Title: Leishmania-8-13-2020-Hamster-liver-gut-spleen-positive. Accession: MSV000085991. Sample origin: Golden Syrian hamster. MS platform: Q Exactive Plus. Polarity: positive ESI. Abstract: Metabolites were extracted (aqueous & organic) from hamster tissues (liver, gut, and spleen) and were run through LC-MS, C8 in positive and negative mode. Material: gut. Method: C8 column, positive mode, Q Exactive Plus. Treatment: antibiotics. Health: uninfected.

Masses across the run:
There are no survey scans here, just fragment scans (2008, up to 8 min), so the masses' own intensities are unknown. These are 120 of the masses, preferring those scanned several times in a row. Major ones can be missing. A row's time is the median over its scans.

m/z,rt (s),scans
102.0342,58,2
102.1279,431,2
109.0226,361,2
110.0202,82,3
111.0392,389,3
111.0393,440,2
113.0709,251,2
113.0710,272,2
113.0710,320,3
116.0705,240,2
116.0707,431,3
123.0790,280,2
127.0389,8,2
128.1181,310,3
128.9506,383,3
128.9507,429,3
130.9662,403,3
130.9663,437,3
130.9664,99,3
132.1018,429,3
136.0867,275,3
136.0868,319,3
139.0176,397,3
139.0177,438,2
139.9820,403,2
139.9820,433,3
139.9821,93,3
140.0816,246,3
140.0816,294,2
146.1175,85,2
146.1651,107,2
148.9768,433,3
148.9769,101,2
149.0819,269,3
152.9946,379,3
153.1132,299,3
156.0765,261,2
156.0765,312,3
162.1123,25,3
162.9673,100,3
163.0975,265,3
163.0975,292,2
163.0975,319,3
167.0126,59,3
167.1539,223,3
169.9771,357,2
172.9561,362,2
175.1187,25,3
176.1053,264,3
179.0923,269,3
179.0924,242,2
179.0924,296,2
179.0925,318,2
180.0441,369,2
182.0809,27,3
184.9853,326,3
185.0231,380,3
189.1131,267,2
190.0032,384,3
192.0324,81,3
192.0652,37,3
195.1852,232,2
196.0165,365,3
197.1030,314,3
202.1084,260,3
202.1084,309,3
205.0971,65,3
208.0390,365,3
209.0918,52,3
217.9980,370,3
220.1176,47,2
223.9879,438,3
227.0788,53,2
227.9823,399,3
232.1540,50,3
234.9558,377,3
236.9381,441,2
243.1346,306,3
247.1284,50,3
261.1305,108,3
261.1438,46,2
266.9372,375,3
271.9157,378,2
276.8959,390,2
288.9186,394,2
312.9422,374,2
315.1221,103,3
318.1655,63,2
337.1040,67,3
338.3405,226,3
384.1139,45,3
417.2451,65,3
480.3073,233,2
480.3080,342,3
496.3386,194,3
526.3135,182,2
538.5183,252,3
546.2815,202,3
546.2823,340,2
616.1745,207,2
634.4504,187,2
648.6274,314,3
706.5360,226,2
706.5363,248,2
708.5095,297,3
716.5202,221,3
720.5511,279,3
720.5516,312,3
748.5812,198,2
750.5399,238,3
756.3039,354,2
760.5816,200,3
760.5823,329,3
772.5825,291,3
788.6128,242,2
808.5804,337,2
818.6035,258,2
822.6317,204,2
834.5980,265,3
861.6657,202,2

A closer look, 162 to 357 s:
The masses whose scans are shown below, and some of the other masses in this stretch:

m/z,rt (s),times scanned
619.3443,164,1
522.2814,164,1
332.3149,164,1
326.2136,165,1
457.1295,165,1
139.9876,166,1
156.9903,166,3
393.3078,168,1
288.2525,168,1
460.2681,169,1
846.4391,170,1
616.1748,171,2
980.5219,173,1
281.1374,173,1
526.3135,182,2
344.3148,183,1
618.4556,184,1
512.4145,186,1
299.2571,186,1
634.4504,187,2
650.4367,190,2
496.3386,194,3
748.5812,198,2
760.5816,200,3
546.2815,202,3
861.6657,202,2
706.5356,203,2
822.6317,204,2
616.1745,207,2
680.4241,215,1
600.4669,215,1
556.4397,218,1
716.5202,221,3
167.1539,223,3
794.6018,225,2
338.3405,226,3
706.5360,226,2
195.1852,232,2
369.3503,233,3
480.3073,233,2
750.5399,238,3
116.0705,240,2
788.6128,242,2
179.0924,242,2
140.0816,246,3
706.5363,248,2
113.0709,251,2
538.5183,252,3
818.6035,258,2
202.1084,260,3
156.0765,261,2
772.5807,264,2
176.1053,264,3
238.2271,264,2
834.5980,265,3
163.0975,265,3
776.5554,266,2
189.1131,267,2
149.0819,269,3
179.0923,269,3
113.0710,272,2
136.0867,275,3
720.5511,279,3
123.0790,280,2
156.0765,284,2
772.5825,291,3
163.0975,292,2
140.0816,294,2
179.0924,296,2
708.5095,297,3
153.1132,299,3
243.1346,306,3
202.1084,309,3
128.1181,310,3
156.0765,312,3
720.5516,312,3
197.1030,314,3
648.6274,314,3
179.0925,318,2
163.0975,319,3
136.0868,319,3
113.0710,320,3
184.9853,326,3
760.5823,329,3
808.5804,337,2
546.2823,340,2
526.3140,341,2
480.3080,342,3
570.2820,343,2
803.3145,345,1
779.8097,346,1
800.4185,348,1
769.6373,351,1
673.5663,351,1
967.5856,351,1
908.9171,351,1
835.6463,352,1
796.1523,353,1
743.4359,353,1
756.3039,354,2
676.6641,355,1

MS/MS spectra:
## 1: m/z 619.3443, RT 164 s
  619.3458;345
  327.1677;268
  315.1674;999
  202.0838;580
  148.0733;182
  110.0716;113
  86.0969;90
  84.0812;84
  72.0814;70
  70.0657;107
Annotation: Likely Stercobilinogen, CCC1C(=O)NC(Cc2[nH]c(Cc3[nH]c(CC4NC(=O)C(C)C4CC)c(C)c3CCC(=O)O)c(CCC(=O)O)c2C)C1C (C33H48N4O6, [M+Na]+). A better scan would help confirm this. Estimated probability 0.72.
Peak formulas, by exact mass:
- 70.0657: C4H8N+ pyrrolinium (proline/pyrrolidine immonium)
- 72.0814: C4H10N+
- 84.0812: C5H10N+
- 86.0969: C5H12N+
- 110.0716: C5H8N3+
- 148.0733: C7H11NNaO+
- 619.3458: C33H48N4NaO6+ (precursor)
Candidates for C33H48N4O6 [M+Na]+, with the chance of each:
- 0.72 Stercobilinogen, CCC1C(=O)NC(Cc2[nH]c(Cc3[nH]c(CC4NC(=O)C(C)C4CC)c(C)c3CCC(=O)O)c(CCC(=O)O)c2C)C1C
- 0.28 other

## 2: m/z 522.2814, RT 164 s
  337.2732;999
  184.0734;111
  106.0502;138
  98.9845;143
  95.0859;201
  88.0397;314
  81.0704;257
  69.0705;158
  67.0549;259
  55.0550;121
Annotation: Likely the lipid LPS 18:2 (C24H44NO9P, [M+H]+). Estimated probability 0.82.
Peak formulas, by exact mass:
- 55.0550: C4H7+
- 67.0549: C5H7+
- 69.0705: C5H9+
- 81.0704: C6H9+
- 88.0397: C3H6NO2+
- 95.0859: C7H11+
- 98.9845: H4O4P+
- 106.0502: C3H8NO3+
- 184.0734: C5H15NO4P+
- 337.2732: C21H37O3+

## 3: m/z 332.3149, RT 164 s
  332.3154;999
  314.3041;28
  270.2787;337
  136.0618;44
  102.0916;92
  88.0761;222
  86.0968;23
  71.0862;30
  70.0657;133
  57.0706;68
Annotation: Ion C19H42NO3+, likely [M+H]+ of C19H41NO3; structure open. Estimated probability 0.90.
Peak formulas, by exact mass:
- 57.0706: C4H9+
- 70.0657: C4H8N+
- 71.0862: C5H11+
- 86.0968: C5H12N+
- 88.0761: C4H10NO+
- 102.0916: C5H12NO+
- 270.2787: C17H36NO+ (loss of C2H6O2)
- 332.3154: C19H42NO3+ (precursor)
Candidates for C19H41NO3 [M+H]+, with the chance of each:
- 0.20 CCCCCCCCCCCCCN(CCO)CCOCCO (in silico)
- 0.80 other

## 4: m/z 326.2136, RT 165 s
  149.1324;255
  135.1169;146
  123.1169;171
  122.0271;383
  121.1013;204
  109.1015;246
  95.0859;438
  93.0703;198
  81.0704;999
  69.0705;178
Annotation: Likely S-farnesylcysteine, CC(C)=CCCC(C)=CCCC(C)=CCSCC(N)C(=O)O (C18H31NO2S, [M+H]+). Estimated probability 0.70. Class: Prenol lipids.
Peak formulas, by exact mass:
- 69.0705: C5H9+
- 81.0704: C6H9+
- 93.0703: C7H9+
- 95.0859: C7H11+
- 109.1015: C8H13+
- 121.1013: C9H13+
- 122.0271: C3H8NO2S+
- 123.1169: C9H15+
- 135.1169: C10H15+
- 149.1324: C11H17+
Candidates for C18H31NO2S [M+H]+, with the chance of each:
- 0.70 S-farnesylcysteine, CC(C)=CCCC(C)=CCCC(C)=CCSCC(N)C(=O)O
- 0.08 CC(C)=CCCC(C)=CCCC(C)=CCNC(CS)C(=O)O
- 0.22 other

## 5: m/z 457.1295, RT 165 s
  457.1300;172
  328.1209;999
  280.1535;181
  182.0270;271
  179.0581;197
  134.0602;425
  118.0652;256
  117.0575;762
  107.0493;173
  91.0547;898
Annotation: Fragments with one fitting formula: 118.0652 C8H8N+, 91.0547 C7H7+. Commonly read as 91.0547 (benzyl or tropylium), though other structures fit.

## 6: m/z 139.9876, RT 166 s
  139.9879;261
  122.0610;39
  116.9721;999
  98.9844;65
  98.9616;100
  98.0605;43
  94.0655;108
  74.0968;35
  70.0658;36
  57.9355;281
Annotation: Reads as inorganic or metal-containing ion. A better scan would help confirm this. Estimated probability 0.78.

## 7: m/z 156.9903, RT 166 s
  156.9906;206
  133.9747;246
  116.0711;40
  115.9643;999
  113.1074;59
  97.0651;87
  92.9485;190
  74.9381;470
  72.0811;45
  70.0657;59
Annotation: Reads as inorganic or metal-containing ion. Estimated probability 0.80.

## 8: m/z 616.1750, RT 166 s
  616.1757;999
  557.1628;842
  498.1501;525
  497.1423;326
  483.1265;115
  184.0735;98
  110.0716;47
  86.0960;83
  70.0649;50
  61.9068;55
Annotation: Fragments with one fitting formula: 110.0716 C5H8N3+, 86.0960 C5H12N+, 70.0649 C4H8N+. Ranked ion formulas (unconfirmed): C28H30N3O13+, score 0.09.

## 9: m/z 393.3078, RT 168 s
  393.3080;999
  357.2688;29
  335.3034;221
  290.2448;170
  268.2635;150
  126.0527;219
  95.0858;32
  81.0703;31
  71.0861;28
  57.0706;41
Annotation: [M+Na]+ of C21H42N2O3; probably Myristamidopropyl betaine, CCCCCCCCCCCCCC(=O)NCCC[N+](C)(C)CC(=O)[O-] or a near isomer. Estimated probability 0.71.
Peak formulas, by exact mass:
- 57.0706: C4H9+
- 71.0861: C5H11+
- 81.0703: C6H9+
- 95.0858: C7H11+
- 126.0527: C4H9NNaO2+
- 268.2635: C17H34NO+
- 290.2448: C17H33NNaO+
- 335.3034: C19H40N2NaO+ (loss of C2H2O2)
- 393.3080: C21H42N2NaO3+ (precursor)

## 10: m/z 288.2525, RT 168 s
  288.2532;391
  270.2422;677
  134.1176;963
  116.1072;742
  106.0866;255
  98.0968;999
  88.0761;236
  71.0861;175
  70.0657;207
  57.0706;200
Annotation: [M+H]+ of C16H33NO3; best candidate, uncertain: N,N-bis(2-hydroxypropyl)decanamide, CCCCCCCCCC(=O)N(CC(C)O)CC(C)O. Estimated probability 0.54. Class: Fatty Acyls.
Peak formulas, by exact mass:
- 57.0706: C4H9+
- 70.0657: C4H8N+
- 71.0861: C5H11+
- 88.0761: C4H10NO+
- 98.0968: C6H12N+
- 106.0866: C4H12NO2+
- 116.1072: C6H14NO+
- 134.1176: C6H16NO2+
- 270.2422: C16H32NO2+ (loss of H2O)
- 288.2532: C16H34NO3+ (precursor)
Candidates for C16H33NO3 [M+H]+, with the chance of each:
- 0.54 N,N-bis(2-hydroxypropyl)decanamide, CCCCCCCCCC(=O)N(CC(C)O)CC(C)O
- 0.46 other

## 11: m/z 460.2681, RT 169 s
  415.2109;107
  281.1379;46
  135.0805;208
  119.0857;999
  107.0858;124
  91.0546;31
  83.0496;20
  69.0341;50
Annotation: Neutral losses: C2H7N to 415.2109. Ranked ion formulas (unconfirmed): C26H38NO6+, score 0.85. Under C26H38NO6+: fragment formulas: 415.2109 C24H31O6+, 281.1379 C15H21O5+, 135.0805 C9H11O+, 119.0857 C9H11+, 107.0858 C8H11+, 69.0341 C4H5O+.

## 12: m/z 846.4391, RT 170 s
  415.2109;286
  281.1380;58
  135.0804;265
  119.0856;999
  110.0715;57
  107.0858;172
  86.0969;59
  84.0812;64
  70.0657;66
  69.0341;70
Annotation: Ion formula probably C48H64NO12+. Another ion of the same compound would help confirm this. Estimated probability 0.71.
Peak formulas, by exact mass:
- 69.0341: C4H5O+
- 70.0657: C4H8N+
- 84.0812: C5H10N+
- 86.0969: C5H12N+
- 107.0858: C8H11+
- 119.0856: C9H11+
- 135.0804: C9H11O+
- 281.1380: C15H21O5+
- 415.2109: C24H31O6+

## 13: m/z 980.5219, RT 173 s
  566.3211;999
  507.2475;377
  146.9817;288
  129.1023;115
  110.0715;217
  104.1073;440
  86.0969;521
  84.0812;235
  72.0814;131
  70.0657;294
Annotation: Fragments with one fitting formula: 110.0715 C5H8N3+, 104.1073 C5H14NO+, 86.0969 C5H12N+, 84.0812 C5H10N+, 72.0814 C4H10N+, 70.0657 C4H8N+. Commonly read as 110.0715 (histidine immonium), 104.1073 (choline), 84.0812 (lysine or pipecolate immonium), though other structures fit.

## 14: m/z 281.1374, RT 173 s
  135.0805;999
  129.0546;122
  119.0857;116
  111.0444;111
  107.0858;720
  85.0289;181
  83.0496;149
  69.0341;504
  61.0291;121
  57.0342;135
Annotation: The ion is C15H21O5+. Estimated probability 1.00.
Peak formulas, by exact mass:
- 57.0342: C3H5O+
- 61.0291: C2H5O2+
- 69.0341: C4H5O+
- 83.0496: C5H7O+
- 85.0289: C4H5O2+
- 107.0858: C8H11+
- 111.0444: C6H7O2+
- 119.0857: C9H11+
- 129.0546: C6H9O3+
- 135.0805: C9H11O+
Candidates for C15H22O6 [M+H-H2O]+, with the chance of each:
- 0.27 Cc1ccc(C2OC(CO)C(O)C(C(O)CO)O2)cc1C
- 0.09 Cc1ccc(C2OCC(O)C(C(O)C(O)CO)O2)cc1C
- 0.07 Cc1ccc(C2OCC(O)C(C(O)C(O)CO)O2)c(C)c1
- 0.57 other

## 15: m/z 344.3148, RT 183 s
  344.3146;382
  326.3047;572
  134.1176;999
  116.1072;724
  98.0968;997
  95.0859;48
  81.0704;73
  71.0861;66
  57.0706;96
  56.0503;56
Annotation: Ion C20H42NO3+, likely [M+H]+ of C20H41NO3; structure open. Estimated probability 0.99. Class: Fatty Acyls.
Peak formulas, by exact mass:
- 56.0503: C3H6N+
- 57.0706: C4H9+
- 71.0861: C5H11+
- 81.0704: C6H9+
- 95.0859: C7H11+
- 98.0968: C6H12N+
- 116.1072: C6H14NO+
- 134.1176: C6H16NO2+
- 326.3047: C20H40NO2+ (loss of H2O)
- 344.3146: C20H42NO3+ (precursor)
Candidates for C20H41NO3 [M+H]+, with the chance of each:
- 0.48 N,N-bis(2-hydroxypropyl)tetradecanamide, CCCCCCCCCCCCCC(=O)N(CC(C)O)CC(C)O
- 0.52 other

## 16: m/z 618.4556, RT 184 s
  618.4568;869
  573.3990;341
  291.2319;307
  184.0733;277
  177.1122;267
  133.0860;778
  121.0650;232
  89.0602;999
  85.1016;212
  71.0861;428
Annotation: Ion C33H64NO9+, likely [M+NH4]+ of C33H60O9; structure open. Estimated probability 0.92.
Peak formulas, by exact mass:
- 71.0861: C5H11+
- 85.1016: C6H13+
- 121.0650: C8H9O+
- 291.2319: C19H31O2+
- 573.3990: C31H57O9+ (loss of C2H7N)
- 618.4568: C33H64NO9+ (precursor)

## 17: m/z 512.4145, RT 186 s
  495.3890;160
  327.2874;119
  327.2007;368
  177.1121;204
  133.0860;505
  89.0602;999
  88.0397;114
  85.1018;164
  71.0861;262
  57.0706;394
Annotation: The ion is C26H58NO8+. Estimated probability 0.99. Class: Organooxygen compounds.
Peak formulas, by exact mass:
- 57.0706: C4H9+
- 71.0861: C5H11+
- 85.1018: C6H13+
- 89.0602: C4H9O2+
- 133.0860: C6H13O3+
- 177.1121: C8H17O4+
- 327.2007: C14H31O8+
- 495.3890: C26H55O8+ (loss of NH3)

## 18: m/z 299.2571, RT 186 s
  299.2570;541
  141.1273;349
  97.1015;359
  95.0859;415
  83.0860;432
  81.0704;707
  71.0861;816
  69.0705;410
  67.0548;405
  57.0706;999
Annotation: Putatively 9,10-Dihydroxystearic acid (C18H36O4, [M+H-H2O]+): CCCCCCCCC(O)C(O)CCCCCCCC(=O)O The spectrum does not place double bonds or branches.
Peak formulas, by exact mass:
- 57.0706: C4H9+
- 67.0548: C5H7+
- 69.0705: C5H9+
- 71.0861: C5H11+
- 81.0704: C6H9+
- 83.0860: C6H11+
- 95.0859: C7H11+
- 97.1015: C7H13+
- 141.1273: C9H17O+
- 299.2570: C18H35O3+ (precursor)

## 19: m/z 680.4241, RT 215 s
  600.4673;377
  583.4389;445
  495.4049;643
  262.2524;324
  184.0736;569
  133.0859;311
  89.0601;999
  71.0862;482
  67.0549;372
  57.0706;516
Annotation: The ion is best explained as C37H63NO8P+.
Peak formulas, by exact mass:
- 57.0706: C4H9+
- 67.0549: C5H7+
- 71.0862: C5H11+
- 184.0736: C5H15NO4P+
- 262.2524: C18H32N+
- 495.4049: C30H55O5+
- 583.4389: C37H59O5+ (loss of H4NO3P)

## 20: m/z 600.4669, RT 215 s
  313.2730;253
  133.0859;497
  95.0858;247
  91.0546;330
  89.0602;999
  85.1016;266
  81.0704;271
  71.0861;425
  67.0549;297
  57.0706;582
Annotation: [M+NH4]+ of C30H62O10; probably Polidocanol, CCCCCCCCCCCCOCCOCCOCCOCCOCCOCCOCCOCCOCCO or a near isomer. Estimated probability 0.81. Class: Organooxygen compounds.
Peak formulas, by exact mass:
- 57.0706: C4H9+
- 67.0549: C5H7+
- 71.0861: C5H11+
- 81.0704: C6H9+
- 85.1016: C6H13+
- 89.0602: C4H9O2+
- 91.0546: C7H7+
- 95.0858: C7H11+
- 133.0859: C6H13O3+
- 313.2730: C19H37O3+

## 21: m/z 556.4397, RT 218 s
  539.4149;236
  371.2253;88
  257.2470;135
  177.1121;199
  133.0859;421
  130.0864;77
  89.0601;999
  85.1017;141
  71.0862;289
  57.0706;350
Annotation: The ion is C28H62NO9+. Estimated probability 1.00. Class: Organooxygen compounds.
Peak formulas, by exact mass:
- 57.0706: C4H9+
- 71.0862: C5H11+
- 85.1017: C6H13+
- 89.0601: C4H9O2+
- 133.0859: C6H13O3+
- 177.1121: C8H17O4+
- 257.2470: C16H33O2+
- 539.4149: C28H59O9+ (loss of NH3)

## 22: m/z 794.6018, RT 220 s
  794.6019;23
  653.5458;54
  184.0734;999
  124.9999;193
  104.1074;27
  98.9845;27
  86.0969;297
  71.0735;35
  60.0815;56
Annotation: The ion is C44H86NNaO7P+. Estimated probability 0.98. Class: Glycerophospholipids. Another ion of the same compound would help confirm this.
Peak formulas, by exact mass:
- 60.0815: C3H10N+
- 86.0969: C5H12N+
- 794.6019: C44H86NNaO7P+ (precursor)

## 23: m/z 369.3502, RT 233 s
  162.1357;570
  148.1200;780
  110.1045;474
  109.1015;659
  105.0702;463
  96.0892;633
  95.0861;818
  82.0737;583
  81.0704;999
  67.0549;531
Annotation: Fragments with one fitting formula: 109.1015 C8H13+, 105.0702 C8H9+, 95.0861 C7H11+, 81.0704 C6H9+, 67.0549 C5H7+.

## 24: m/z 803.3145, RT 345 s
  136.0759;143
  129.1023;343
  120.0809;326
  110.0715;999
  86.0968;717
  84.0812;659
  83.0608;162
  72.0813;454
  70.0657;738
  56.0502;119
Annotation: Fragments with one fitting formula: 120.0809 C8H10N+, 110.0715 C5H8N3+, 86.0968 C5H12N+, 84.0812 C5H10N+, 83.0608 C4H7N2+, 72.0813 C4H10N+, 70.0657 C4H8N+, 56.0502 C3H6N+. Commonly read as 120.0809 (phenylalanine immonium), 110.0715 (histidine immonium), 84.0812 (lysine or pipecolate immonium), though other structures fit.

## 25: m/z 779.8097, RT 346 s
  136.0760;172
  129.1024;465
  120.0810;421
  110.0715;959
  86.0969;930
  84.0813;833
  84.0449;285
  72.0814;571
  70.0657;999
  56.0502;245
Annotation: Fragments with one fitting formula: 136.0760 C8H10NO+, 120.0810 C8H10N+, 110.0715 C5H8N3+, 86.0969 C5H12N+, 84.0813 C5H10N+, 84.0449 C4H6NO+, 72.0814 C4H10N+, 70.0657 C4H8N+, 56.0502 C3H6N+. Commonly read as 136.0760 (tyrosine immonium), 120.0810 (phenylalanine immonium), 110.0715 (histidine immonium), though other structures fit.

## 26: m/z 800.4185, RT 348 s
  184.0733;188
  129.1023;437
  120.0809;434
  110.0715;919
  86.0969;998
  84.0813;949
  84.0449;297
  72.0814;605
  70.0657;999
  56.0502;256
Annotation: Fragments with one fitting formula: 120.0809 C8H10N+, 110.0715 C5H8N3+, 86.0969 C5H12N+, 84.0813 C5H10N+, 84.0449 C4H6NO+, 72.0814 C4H10N+, 70.0657 C4H8N+, 56.0502 C3H6N+. Commonly read as 120.0809 (phenylalanine immonium), 110.0715 (histidine immonium), 84.0813 (lysine or pipecolate immonium), though other structures fit.

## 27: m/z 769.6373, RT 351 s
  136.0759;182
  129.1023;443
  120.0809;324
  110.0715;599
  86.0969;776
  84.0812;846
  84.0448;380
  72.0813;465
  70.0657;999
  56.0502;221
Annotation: Fragments with one fitting formula: 120.0809 C8H10N+, 110.0715 C5H8N3+, 86.0969 C5H12N+, 84.0812 C5H10N+, 84.0448 C4H6NO+, 72.0813 C4H10N+, 70.0657 C4H8N+, 56.0502 C3H6N+. Commonly read as 120.0809 (phenylalanine immonium), 110.0715 (histidine immonium), 84.0812 (lysine or pipecolate immonium), though other structures fit.

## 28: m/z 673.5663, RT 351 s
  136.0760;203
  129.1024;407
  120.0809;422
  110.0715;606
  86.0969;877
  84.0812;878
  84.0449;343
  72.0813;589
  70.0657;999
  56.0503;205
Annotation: Fragments with one fitting formula: 136.0760 C8H10NO+, 120.0809 C8H10N+, 110.0715 C5H8N3+, 86.0969 C5H12N+, 84.0812 C5H10N+, 84.0449 C4H6NO+, 72.0813 C4H10N+, 70.0657 C4H8N+, 56.0503 C3H6N+. Commonly read as 136.0760 (tyrosine immonium), 120.0809 (phenylalanine immonium), 110.0715 (histidine immonium), though other structures fit. Ranked ion formulas (unconfirmed): C45H73N2O2+, score 0.15.

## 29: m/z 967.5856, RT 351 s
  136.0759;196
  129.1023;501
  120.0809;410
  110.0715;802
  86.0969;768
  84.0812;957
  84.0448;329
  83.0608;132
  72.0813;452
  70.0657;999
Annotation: Fragments with one fitting formula: 120.0809 C8H10N+, 110.0715 C5H8N3+, 86.0969 C5H12N+, 84.0812 C5H10N+, 84.0448 C4H6NO+, 83.0608 C4H7N2+, 72.0813 C4H10N+, 70.0657 C4H8N+. Commonly read as 120.0809 (phenylalanine immonium), 110.0715 (histidine immonium), 84.0812 (lysine or pipecolate immonium), though other structures fit.

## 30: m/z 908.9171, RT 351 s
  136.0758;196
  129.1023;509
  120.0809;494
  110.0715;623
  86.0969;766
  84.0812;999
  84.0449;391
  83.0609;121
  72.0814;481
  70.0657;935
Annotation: Fragments with one fitting formula: 120.0809 C8H10N+, 110.0715 C5H8N3+, 86.0969 C5H12N+, 84.0812 C5H10N+, 84.0449 C4H6NO+, 83.0609 C4H7N2+, 72.0814 C4H10N+, 70.0657 C4H8N+. Commonly read as 120.0809 (phenylalanine immonium), 110.0715 (histidine immonium), 84.0812 (lysine or pipecolate immonium), though other structures fit.

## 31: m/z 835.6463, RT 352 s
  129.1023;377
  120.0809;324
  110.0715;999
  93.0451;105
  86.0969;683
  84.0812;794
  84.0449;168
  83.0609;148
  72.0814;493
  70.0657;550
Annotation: Fragments with one fitting formula: 120.0809 C8H10N+, 110.0715 C5H8N3+, 93.0451 C5H5N2+, 86.0969 C5H12N+, 84.0812 C5H10N+, 84.0449 C4H6NO+, 83.0609 C4H7N2+, 72.0814 C4H10N+, 70.0657 C4H8N+. Commonly read as 120.0809 (phenylalanine immonium), 110.0715 (histidine immonium), 86.0969 (leucine or isoleucine immonium), though other structures fit.

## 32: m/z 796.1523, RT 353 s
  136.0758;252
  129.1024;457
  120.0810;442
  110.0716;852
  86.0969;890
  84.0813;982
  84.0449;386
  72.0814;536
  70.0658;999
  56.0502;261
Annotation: Fragments with one fitting formula: 120.0810 C8H10N+, 110.0716 C5H8N3+, 86.0969 C5H12N+, 84.0813 C5H10N+, 84.0449 C4H6NO+, 72.0814 C4H10N+, 70.0658 C4H8N+, 56.0502 C3H6N+. Commonly read as 120.0810 (phenylalanine immonium), 110.0716 (histidine immonium), 84.0813 (lysine or pipecolate immonium), though other structures fit.

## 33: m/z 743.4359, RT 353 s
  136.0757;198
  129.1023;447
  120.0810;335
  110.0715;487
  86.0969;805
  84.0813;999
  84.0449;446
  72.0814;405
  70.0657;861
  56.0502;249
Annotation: Fragments with one fitting formula: 120.0810 C8H10N+, 110.0715 C5H8N3+, 86.0969 C5H12N+, 84.0813 C5H10N+, 84.0449 C4H6NO+, 72.0814 C4H10N+, 70.0657 C4H8N+, 56.0502 C3H6N+. Commonly read as 120.0810 (phenylalanine immonium), 110.0715 (histidine immonium), 84.0813 (lysine or pipecolate immonium), though other structures fit.

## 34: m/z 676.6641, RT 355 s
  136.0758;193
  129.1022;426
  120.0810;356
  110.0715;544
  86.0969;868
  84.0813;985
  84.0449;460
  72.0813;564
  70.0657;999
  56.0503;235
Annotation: Fragments with one fitting formula: 120.0810 C8H10N+, 110.0715 C5H8N3+, 86.0969 C5H12N+, 84.0813 C5H10N+, 84.0449 C4H6NO+, 72.0813 C4H10N+, 70.0657 C4H8N+, 56.0503 C3H6N+. Commonly read as 120.0810 (phenylalanine immonium), 110.0715 (histidine immonium), 84.0813 (lysine or pipecolate immonium), though other structures fit.

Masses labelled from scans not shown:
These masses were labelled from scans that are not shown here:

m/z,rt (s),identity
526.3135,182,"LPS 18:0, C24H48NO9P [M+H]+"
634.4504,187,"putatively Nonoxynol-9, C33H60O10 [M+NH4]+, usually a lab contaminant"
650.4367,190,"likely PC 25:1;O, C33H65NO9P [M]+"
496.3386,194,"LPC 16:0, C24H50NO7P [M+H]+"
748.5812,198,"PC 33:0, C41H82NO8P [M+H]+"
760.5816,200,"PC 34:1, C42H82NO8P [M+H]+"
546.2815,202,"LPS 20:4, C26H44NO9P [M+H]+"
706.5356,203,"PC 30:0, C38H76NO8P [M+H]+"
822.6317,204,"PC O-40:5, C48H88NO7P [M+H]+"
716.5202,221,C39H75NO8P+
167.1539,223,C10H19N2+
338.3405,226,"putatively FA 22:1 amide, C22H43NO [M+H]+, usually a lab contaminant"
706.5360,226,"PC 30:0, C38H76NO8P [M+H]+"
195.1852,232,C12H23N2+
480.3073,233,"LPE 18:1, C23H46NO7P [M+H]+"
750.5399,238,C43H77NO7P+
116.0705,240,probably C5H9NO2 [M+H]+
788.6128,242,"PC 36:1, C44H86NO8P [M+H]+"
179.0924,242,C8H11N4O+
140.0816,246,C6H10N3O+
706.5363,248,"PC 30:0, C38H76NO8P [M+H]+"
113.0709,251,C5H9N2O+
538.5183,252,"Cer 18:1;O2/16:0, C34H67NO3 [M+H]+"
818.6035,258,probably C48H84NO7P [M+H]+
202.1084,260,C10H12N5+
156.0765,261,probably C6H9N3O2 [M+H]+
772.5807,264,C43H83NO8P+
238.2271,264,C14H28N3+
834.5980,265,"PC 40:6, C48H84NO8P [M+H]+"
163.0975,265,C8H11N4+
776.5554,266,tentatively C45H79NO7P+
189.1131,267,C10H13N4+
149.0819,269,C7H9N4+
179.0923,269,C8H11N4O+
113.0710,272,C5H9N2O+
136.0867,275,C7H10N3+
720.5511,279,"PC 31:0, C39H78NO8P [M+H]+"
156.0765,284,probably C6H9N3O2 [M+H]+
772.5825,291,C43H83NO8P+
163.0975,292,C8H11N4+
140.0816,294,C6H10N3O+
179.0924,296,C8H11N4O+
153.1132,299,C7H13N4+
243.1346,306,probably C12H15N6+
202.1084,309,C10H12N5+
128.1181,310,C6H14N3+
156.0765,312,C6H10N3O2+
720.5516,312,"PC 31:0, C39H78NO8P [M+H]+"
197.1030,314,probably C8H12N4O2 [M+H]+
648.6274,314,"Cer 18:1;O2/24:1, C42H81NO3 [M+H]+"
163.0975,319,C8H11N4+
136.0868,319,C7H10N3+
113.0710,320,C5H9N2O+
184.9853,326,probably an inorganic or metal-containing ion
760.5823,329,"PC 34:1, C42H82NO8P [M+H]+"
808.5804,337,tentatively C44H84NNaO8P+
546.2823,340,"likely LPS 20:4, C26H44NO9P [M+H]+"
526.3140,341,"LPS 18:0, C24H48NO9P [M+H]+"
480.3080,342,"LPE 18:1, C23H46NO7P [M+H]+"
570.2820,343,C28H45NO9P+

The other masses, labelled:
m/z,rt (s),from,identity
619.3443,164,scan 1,"likely Stercobilinogen, C33H48N4O6 [M+Na]+"
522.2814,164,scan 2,"likely LPS 18:2, C24H44NO9P [M+H]+"
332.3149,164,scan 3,probably C19H41NO3 [M+H]+
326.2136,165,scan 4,"likely S-farnesylcysteine, C18H31NO2S [M+H]+"
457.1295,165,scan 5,unknown
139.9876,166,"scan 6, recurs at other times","probably an inorganic or metal-containing ion (perhaps background, or a peak's tail)"
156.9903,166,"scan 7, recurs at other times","probably an inorganic or metal-containing ion (perhaps background, or a peak's tail)"
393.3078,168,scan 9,"likely Myristamidopropyl betaine or an isomer, C21H42N2O3 [M+Na]+, usually a lab contaminant"
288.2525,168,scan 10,"tentatively N,N-bis(2-hydroxypropyl)decanamide, C16H33NO3 [M+H]+, usually a lab contaminant"
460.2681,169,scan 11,unknown
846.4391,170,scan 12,tentatively C48H64NO12+
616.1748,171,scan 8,unknown
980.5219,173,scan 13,unknown
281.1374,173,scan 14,C15H21O5+
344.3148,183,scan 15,probably C20H41NO3 [M+H]+
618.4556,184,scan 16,"probably C33H60O9 [M+NH4]+, in a PEG-type series, so probably a contaminant"
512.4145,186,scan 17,C26H58NO8+
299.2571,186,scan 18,"putatively 9,10-Dihydroxystearic acid or an isomer, C18H36O4 [M+H-H2O]+"
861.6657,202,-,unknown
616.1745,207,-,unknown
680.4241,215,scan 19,C37H63NO8P+
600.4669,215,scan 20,"likely Polidocanol or an isomer, C30H62O10 [M+NH4]+, usually a lab contaminant"
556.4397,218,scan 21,C28H62NO9+
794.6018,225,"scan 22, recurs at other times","probably C44H86NNaO7P+ (perhaps background, or a peak's tail)"
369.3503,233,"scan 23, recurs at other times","unknown (perhaps background, or a peak's tail)"
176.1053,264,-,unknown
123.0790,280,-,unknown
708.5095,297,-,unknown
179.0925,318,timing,probably [M+H-H2O]+ of the molecule that gives 197.1030 (C8H12N4O2)
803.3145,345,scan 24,unknown
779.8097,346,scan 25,unknown
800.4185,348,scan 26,unknown
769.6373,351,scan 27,unknown
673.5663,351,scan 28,unknown
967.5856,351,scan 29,unknown
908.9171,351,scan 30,unknown
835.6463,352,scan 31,unknown
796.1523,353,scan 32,unknown
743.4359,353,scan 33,unknown
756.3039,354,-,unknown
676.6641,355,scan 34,unknown

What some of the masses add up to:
- At 314 s, 2 masses probably come from one molecule, C8H12N4O2: 197.1030 [M+H]+ and 179.0925 [M+H-H2O]+.